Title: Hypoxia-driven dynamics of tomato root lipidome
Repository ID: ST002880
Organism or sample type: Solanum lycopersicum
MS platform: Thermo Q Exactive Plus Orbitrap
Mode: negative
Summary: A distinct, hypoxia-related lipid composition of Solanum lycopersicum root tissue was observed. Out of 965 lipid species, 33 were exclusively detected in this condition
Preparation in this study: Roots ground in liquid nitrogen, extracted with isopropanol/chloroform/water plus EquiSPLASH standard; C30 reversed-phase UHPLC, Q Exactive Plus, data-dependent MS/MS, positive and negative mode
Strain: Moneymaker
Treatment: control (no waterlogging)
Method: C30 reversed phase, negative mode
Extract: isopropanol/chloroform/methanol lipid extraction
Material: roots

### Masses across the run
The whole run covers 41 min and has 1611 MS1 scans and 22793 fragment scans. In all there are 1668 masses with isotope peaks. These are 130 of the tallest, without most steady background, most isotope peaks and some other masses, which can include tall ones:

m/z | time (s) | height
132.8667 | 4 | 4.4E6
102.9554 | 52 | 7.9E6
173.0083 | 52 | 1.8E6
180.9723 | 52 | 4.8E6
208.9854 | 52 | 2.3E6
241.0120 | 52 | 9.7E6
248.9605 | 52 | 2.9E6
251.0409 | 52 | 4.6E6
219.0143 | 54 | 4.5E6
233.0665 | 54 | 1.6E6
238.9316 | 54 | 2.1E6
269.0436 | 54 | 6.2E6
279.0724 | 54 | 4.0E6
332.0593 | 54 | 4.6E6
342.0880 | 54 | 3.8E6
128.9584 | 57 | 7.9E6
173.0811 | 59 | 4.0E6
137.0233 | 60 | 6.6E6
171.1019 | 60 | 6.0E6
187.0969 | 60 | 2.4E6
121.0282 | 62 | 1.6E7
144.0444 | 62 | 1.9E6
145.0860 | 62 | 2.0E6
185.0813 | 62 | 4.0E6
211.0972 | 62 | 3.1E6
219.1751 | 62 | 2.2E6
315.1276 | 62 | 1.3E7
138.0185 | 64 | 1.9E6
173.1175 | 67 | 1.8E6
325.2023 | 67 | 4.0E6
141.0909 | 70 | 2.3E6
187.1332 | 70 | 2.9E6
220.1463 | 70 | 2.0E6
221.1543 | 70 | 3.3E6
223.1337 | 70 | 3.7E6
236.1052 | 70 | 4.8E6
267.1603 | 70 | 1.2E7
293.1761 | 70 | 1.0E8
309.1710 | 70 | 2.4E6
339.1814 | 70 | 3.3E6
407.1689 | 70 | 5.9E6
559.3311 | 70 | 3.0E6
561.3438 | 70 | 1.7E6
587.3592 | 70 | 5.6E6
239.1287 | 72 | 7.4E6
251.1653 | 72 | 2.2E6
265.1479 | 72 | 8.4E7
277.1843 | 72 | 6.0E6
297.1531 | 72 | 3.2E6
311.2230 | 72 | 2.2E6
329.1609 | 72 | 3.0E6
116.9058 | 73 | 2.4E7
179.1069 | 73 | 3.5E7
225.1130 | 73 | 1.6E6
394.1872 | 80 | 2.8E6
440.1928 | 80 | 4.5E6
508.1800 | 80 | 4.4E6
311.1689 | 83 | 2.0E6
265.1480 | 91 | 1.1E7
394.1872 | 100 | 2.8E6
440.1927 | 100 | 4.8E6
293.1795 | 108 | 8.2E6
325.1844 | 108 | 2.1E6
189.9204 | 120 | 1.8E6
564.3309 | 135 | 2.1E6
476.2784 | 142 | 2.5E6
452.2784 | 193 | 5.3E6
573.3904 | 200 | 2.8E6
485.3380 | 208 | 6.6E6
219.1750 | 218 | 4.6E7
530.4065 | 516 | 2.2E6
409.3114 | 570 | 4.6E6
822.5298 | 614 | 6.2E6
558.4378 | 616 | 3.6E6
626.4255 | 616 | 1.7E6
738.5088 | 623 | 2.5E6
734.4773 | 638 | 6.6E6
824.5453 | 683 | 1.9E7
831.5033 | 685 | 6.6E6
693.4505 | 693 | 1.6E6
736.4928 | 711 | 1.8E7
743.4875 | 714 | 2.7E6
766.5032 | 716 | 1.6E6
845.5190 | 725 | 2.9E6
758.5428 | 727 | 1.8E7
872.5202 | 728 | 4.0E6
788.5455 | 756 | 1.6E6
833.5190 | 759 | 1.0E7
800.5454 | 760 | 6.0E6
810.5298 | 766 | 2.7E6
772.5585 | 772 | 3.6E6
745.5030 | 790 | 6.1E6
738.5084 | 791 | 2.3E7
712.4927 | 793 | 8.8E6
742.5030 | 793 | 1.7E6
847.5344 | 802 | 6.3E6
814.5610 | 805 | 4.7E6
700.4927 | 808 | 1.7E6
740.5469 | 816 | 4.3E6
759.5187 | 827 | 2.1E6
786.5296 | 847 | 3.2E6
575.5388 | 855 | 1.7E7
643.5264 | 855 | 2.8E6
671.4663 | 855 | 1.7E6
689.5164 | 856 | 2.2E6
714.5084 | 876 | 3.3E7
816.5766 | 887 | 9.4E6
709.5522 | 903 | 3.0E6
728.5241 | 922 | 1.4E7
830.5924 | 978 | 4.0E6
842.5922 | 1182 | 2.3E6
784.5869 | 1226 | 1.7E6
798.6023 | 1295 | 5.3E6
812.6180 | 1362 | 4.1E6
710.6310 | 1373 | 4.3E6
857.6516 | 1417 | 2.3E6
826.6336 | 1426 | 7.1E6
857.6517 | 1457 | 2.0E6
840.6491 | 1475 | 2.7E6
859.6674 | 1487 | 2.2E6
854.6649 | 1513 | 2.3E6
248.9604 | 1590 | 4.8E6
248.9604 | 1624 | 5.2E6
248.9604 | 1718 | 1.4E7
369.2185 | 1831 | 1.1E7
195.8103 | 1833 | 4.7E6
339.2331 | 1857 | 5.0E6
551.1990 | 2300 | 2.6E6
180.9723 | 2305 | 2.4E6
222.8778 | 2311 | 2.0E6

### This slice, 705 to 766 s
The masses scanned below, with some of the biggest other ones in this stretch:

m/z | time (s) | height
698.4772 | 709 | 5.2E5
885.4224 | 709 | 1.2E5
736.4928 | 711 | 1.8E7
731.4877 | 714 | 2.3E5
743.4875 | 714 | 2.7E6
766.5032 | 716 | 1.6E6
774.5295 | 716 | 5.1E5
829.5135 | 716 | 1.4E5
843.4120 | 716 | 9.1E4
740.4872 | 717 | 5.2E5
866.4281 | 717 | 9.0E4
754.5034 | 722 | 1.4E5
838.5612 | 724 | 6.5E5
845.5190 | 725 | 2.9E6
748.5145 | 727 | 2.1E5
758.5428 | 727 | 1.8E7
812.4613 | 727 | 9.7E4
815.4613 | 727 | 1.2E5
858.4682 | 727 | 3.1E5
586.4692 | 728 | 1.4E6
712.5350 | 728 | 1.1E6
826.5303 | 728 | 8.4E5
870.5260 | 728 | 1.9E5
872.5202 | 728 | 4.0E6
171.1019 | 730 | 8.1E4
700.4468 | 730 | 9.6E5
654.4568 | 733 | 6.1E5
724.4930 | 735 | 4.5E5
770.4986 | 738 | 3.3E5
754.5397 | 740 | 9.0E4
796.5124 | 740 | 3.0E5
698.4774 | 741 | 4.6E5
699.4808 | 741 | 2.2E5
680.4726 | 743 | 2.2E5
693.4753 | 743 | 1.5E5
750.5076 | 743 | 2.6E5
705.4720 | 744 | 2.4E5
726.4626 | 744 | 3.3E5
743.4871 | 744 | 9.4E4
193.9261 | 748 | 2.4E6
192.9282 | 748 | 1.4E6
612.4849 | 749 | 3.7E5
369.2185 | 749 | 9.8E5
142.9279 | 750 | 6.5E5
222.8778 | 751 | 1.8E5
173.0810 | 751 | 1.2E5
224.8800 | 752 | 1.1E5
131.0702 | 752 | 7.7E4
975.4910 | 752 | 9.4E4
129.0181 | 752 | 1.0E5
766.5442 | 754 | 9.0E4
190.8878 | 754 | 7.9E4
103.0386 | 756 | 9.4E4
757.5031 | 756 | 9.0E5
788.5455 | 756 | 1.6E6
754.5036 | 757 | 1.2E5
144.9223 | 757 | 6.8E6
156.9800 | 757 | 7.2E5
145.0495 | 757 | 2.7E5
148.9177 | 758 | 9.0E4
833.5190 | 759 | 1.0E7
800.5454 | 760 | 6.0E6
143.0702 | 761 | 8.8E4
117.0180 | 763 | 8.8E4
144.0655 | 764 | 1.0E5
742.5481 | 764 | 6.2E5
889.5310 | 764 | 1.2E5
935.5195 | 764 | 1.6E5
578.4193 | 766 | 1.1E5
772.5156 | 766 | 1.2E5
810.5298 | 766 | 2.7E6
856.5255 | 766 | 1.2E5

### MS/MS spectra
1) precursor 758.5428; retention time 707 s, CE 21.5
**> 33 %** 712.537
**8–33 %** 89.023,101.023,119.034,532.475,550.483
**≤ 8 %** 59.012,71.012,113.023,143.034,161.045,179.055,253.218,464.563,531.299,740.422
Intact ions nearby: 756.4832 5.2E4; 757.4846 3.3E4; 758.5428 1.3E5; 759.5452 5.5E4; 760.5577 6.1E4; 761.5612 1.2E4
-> Composition C41H76NO11-; not identified further. Estimated probability 1.00. Class: Sphingolipids.
Peak formulas, by exact mass:
- 712.537 C40H74NO9- loss of CH2O2
- 550.483 C34H64NO4-
- 532.475 C34H62NO3-
- 179.055 C6H11O6-

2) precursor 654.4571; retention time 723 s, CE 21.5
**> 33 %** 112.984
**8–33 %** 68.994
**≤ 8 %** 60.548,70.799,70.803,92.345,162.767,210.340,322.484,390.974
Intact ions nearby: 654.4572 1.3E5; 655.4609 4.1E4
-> Best ion formula, uncertain: C34H65NNaO9-. This ion alone may not settle the call.

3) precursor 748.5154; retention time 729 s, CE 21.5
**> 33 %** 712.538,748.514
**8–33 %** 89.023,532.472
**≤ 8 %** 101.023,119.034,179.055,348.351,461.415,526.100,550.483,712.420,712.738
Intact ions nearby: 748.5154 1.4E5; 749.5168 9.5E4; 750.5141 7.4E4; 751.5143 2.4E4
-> This mass peaks at the same time as that of scan 1, and together they fit one molecule, C40H75NO9, as [M+HCOO]- there and [M+Cl]- here. Likely the lipid HexCer 34:2;O3 (C40H75NO9, [M+Cl]-). This scan alone may not settle the call. Estimated probability 0.81.
Peak formulas, by exact mass:
- 748.514 precursor
- 712.538 C40H74NO9- loss of HCl
- 550.483 C34H64NO4- loss of C6H11ClO5
- 532.472 C34H62NO3-

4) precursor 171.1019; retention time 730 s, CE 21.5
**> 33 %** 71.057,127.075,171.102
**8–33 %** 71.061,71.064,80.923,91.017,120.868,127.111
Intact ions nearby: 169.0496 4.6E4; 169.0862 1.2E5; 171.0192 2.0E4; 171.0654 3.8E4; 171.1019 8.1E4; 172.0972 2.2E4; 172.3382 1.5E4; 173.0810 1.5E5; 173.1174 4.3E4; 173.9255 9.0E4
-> Precursor loses CO2 to 127.111.

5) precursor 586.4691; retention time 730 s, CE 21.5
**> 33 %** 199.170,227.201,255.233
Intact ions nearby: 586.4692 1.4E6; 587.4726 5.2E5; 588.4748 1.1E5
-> Best ion formula, uncertain: C33H64NO7-. Estimated probability 0.78.
Peak formulas, by exact mass:
- 255.233 C16H31O2-
- 227.201 C14H27O2-
- 199.170 C12H23O2-

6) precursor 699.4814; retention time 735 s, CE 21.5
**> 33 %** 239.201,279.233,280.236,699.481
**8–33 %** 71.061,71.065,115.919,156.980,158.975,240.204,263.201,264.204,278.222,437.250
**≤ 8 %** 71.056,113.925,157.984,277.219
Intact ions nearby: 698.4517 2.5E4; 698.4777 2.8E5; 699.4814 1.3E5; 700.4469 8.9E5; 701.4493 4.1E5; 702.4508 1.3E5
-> Composition C38H69NO8P-; not identified further. The selected precursor is its M+1 isotope peak.

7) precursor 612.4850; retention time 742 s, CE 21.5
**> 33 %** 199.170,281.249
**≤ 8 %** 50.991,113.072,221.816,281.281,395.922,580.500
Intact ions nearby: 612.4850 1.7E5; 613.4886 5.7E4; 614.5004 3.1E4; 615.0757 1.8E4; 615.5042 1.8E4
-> Best ion formula, uncertain: C35H66NO7-. Estimated probability 0.54.
Peak formulas, by exact mass:
- 281.249 C18H33O2-
- 199.170 C12H23O2-

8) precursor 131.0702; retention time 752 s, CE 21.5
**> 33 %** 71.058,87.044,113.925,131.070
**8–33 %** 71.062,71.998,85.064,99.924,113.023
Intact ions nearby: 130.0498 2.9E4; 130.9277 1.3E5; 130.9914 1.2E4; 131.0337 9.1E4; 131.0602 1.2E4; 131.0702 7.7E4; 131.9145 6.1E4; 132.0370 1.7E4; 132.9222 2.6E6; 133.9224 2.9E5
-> Unassigned. The spectrum may be mixed.

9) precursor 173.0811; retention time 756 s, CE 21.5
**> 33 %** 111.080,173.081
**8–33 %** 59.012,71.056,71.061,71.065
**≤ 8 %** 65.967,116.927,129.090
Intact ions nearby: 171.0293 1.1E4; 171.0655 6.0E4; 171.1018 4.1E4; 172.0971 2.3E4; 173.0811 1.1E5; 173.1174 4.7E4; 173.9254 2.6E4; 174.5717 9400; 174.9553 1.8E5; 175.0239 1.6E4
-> Reads as inorganic or metal-containing ion. This scan alone may not settle the call. Estimated probability 0.78.

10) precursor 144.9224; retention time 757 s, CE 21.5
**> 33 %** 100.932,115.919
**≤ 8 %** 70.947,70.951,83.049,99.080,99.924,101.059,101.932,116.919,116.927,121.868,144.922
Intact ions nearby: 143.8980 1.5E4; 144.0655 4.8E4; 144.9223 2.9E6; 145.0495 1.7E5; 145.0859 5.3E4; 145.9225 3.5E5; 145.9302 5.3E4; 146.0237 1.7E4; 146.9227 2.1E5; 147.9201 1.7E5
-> Reads as inorganic or metal-containing ion. Estimated probability 0.80.

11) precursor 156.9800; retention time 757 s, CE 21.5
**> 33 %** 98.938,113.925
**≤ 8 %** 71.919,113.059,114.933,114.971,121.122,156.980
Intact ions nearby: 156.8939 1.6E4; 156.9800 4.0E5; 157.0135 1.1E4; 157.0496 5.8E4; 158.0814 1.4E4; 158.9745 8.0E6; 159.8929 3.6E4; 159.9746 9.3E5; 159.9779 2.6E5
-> Reads as inorganic or metal-containing ion. Estimated probability 0.80.

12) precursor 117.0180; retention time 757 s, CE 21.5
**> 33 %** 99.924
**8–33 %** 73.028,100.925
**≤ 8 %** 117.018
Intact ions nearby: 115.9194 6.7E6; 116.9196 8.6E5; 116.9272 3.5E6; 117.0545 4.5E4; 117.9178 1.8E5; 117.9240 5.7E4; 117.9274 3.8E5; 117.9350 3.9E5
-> Reads as inorganic or metal-containing ion. Estimated probability 0.80. The spectrum may be mixed.

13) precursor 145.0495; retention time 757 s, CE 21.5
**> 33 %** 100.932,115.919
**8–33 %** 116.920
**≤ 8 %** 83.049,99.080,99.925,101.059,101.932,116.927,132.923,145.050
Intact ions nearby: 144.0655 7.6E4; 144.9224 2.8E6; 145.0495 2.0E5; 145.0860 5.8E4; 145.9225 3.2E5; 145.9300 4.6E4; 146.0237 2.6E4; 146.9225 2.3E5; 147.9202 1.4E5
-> Reads as inorganic or metal-containing ion. Estimated probability 0.80. The spectrum may be mixed.

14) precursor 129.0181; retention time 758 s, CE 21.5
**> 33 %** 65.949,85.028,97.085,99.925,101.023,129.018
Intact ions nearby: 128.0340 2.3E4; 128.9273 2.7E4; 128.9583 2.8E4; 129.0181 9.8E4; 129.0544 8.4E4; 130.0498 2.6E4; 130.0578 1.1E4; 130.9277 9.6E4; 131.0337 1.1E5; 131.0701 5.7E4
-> Reads as inorganic or metal-containing ion. This scan alone may not settle the call. Estimated probability 0.78. The spectrum may be mixed.

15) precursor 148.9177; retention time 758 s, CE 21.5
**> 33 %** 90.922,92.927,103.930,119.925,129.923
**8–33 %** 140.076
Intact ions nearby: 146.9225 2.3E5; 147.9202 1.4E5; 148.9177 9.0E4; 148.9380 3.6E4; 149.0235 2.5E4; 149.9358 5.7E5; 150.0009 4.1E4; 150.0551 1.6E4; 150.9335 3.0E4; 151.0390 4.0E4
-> Reads as inorganic or metal-containing ion. Estimated probability 0.80.

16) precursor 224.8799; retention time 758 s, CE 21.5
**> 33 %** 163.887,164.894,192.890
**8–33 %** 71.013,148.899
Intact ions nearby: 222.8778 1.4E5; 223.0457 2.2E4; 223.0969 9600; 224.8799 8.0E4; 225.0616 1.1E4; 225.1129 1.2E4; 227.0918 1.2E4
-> Reads as inorganic or metal-containing ion. Estimated probability 0.80.

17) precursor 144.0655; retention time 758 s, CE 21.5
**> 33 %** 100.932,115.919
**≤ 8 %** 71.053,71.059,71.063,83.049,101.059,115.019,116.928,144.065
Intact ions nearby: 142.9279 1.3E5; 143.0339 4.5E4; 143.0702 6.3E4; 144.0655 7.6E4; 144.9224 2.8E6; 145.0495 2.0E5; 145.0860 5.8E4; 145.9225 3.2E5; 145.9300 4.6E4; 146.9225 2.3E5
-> Reads as inorganic or metal-containing ion. Estimated probability 0.80.

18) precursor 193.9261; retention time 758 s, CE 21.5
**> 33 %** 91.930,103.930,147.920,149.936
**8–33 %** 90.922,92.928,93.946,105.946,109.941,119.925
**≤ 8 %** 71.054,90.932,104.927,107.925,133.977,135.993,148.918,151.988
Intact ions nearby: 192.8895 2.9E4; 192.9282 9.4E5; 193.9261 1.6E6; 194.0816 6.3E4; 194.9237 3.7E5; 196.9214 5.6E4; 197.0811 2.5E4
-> Reads as inorganic or metal-containing ion. Estimated probability 0.80.

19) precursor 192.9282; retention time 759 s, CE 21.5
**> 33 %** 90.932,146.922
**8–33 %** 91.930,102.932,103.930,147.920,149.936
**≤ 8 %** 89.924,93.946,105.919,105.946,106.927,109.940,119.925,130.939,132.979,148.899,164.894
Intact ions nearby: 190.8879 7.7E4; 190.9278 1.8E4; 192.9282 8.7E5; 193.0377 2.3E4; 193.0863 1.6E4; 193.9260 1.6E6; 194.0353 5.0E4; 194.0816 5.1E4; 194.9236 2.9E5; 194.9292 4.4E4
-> Reads as inorganic or metal-containing ion. Estimated probability 0.80.

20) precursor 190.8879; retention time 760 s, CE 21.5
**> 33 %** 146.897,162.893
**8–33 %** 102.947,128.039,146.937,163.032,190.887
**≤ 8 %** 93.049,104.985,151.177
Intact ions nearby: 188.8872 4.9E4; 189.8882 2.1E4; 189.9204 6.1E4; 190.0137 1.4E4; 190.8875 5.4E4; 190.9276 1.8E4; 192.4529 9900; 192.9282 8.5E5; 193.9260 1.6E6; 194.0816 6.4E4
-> Reads as inorganic or metal-containing ion. Estimated probability 0.80.

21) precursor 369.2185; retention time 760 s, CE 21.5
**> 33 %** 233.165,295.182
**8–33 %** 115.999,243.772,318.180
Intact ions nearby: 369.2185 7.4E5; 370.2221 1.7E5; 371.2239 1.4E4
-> Best ion formula, uncertain: C22H29N2O3-. This scan alone may not settle the call. Estimated probability 0.80.
Peak formulas, by exact mass:
- 295.182 C19H23N2O- loss of C3H6O2
- 233.165 C14H21N2O- loss of C8H8O2

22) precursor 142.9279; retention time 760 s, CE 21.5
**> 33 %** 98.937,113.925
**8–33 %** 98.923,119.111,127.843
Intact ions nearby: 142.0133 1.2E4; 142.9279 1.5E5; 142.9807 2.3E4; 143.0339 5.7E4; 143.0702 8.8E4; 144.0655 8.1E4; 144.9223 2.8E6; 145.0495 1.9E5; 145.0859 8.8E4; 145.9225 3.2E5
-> Reads as inorganic or metal-containing ion. Estimated probability 0.65. The spectrum may be mixed.

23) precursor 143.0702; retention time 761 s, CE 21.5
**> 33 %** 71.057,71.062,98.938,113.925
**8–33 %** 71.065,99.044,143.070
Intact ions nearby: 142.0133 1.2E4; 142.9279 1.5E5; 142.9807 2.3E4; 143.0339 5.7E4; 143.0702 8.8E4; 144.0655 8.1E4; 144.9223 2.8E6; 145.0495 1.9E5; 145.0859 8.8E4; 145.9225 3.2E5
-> Reads as inorganic or metal-containing ion. This scan alone may not settle the call. Estimated probability 0.78. The spectrum may be mixed.

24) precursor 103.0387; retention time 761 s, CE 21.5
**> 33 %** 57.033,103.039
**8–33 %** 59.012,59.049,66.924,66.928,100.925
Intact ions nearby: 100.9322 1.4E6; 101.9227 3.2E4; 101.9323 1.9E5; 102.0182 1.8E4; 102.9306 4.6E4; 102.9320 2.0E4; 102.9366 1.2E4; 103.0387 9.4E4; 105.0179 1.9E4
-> Precursor loses CO2 to 59.049, CH2O2 to 57.033.

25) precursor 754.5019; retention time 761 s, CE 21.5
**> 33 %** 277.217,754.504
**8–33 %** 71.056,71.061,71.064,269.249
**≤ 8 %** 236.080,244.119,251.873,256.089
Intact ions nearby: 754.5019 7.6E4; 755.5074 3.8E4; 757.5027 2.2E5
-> C41H73NO9P-; most likely C41H74NO9P as [M-H]-. No structure assigned. Estimated probability 0.73. Class: Glycerophospholipids.
Peak formulas, by exact mass:
- 754.504 precursor
- 277.217 C18H29O2-
- 269.249 C17H33O2-
- 244.119 C11H18NO5-

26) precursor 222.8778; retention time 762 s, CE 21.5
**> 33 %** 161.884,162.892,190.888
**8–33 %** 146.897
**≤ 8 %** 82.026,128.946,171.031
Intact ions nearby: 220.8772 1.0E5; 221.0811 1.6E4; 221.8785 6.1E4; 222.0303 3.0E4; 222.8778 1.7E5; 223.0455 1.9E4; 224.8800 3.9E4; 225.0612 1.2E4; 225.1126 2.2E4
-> Reads as inorganic or metal-containing ion. Estimated probability 0.80.

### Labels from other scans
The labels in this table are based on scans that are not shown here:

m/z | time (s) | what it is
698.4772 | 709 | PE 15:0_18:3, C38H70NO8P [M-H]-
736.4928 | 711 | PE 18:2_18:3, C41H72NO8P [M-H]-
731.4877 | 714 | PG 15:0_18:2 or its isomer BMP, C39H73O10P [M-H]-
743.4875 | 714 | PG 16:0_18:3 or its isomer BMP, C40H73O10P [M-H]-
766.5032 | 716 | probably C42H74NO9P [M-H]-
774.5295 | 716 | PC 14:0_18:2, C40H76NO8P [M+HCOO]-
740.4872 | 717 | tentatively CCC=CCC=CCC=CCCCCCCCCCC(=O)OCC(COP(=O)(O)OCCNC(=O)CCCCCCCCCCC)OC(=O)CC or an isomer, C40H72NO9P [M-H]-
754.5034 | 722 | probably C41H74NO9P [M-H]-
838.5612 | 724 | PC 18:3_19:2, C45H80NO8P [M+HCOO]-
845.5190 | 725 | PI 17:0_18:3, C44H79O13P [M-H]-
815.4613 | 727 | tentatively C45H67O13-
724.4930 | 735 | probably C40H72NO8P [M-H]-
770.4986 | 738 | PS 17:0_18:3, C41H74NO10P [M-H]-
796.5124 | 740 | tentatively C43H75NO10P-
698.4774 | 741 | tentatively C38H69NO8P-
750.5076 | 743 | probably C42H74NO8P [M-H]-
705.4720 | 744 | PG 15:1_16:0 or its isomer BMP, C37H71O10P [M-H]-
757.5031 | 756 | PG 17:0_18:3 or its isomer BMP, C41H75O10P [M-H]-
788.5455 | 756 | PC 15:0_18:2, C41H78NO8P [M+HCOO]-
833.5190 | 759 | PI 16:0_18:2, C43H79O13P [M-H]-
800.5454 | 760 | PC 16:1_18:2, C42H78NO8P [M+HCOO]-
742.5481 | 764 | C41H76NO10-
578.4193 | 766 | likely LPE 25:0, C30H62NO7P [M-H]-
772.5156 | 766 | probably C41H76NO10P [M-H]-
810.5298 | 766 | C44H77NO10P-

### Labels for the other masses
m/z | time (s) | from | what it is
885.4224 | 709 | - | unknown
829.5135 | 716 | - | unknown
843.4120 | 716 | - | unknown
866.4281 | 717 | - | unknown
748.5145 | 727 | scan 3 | likely HexCer 34:2;O3, C40H75NO9 [M+Cl]-
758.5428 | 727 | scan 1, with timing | probably [M+HCOO]- of the molecule that gives 748.5145 (likely HexCer 34:2;O3)
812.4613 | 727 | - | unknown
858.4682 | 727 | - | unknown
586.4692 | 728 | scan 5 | tentatively C33H64NO7-
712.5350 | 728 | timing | probably [M-H]- of the molecule that gives 748.5145 (likely HexCer 34:2;O3)
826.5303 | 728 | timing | probably [M+CF3COO]- of the molecule that gives 748.5145 (likely HexCer 34:2;O3)
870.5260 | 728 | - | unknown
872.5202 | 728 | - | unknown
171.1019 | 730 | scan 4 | unknown
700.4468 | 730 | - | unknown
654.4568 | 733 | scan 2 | tentatively C34H65NNaO9-
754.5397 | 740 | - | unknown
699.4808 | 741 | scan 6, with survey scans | probably an isotope peak of 698.4774
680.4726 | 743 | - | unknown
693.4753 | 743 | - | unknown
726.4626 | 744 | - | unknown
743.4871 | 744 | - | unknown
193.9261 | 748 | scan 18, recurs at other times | probably an inorganic or metal-containing ion (perhaps background, or a peak's tail)
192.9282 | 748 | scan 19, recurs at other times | probably an inorganic or metal-containing ion (perhaps background, or a peak's tail)
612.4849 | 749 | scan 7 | tentatively C35H66NO7-
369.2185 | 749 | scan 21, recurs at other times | tentatively C22H29N2O3- (perhaps background, or a peak's tail)
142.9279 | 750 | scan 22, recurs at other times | probably an inorganic or metal-containing ion (perhaps background, or a peak's tail)
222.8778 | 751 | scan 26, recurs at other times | probably an inorganic or metal-containing ion (perhaps background, or a peak's tail)
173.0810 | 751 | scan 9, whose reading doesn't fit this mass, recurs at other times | unknown (perhaps background, or a peak's tail)
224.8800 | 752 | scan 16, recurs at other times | probably an inorganic or metal-containing ion (perhaps background, or a peak's tail)
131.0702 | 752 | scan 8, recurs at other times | unknown (perhaps background, or a peak's tail)
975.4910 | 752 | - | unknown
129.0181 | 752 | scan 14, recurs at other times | probably an inorganic or metal-containing ion (perhaps background, or a peak's tail)
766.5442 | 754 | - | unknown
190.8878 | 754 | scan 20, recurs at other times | probably an inorganic or metal-containing ion (perhaps background, or a peak's tail)
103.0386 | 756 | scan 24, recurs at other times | unknown (perhaps background, or a peak's tail)
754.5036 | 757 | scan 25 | probably C41H74NO9P [M-H]-
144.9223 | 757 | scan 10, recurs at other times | probably an inorganic or metal-containing ion (perhaps background, or a peak's tail)
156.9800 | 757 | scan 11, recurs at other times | probably an inorganic or metal-containing ion (perhaps background, or a peak's tail)
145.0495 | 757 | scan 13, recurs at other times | probably an inorganic or metal-containing ion (perhaps background, or a peak's tail)
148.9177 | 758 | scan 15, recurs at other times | probably an inorganic or metal-containing ion (perhaps background, or a peak's tail)
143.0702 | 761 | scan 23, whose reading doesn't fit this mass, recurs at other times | unknown (perhaps background, or a peak's tail)
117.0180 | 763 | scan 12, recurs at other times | probably an inorganic or metal-containing ion (perhaps background, or a peak's tail)
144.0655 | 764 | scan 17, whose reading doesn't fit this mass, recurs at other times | unknown (perhaps background, or a peak's tail)
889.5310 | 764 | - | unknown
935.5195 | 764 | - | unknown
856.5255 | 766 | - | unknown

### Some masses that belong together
- At 727 s, 4 masses probably come from one molecule, likely HexCer 34:2;O3 (C40H75NO9): 748.5145 [M+Cl]-, 712.5350 [M-H]-, 758.5428 [M+HCOO]- and 826.5303 [M+CF3COO]-.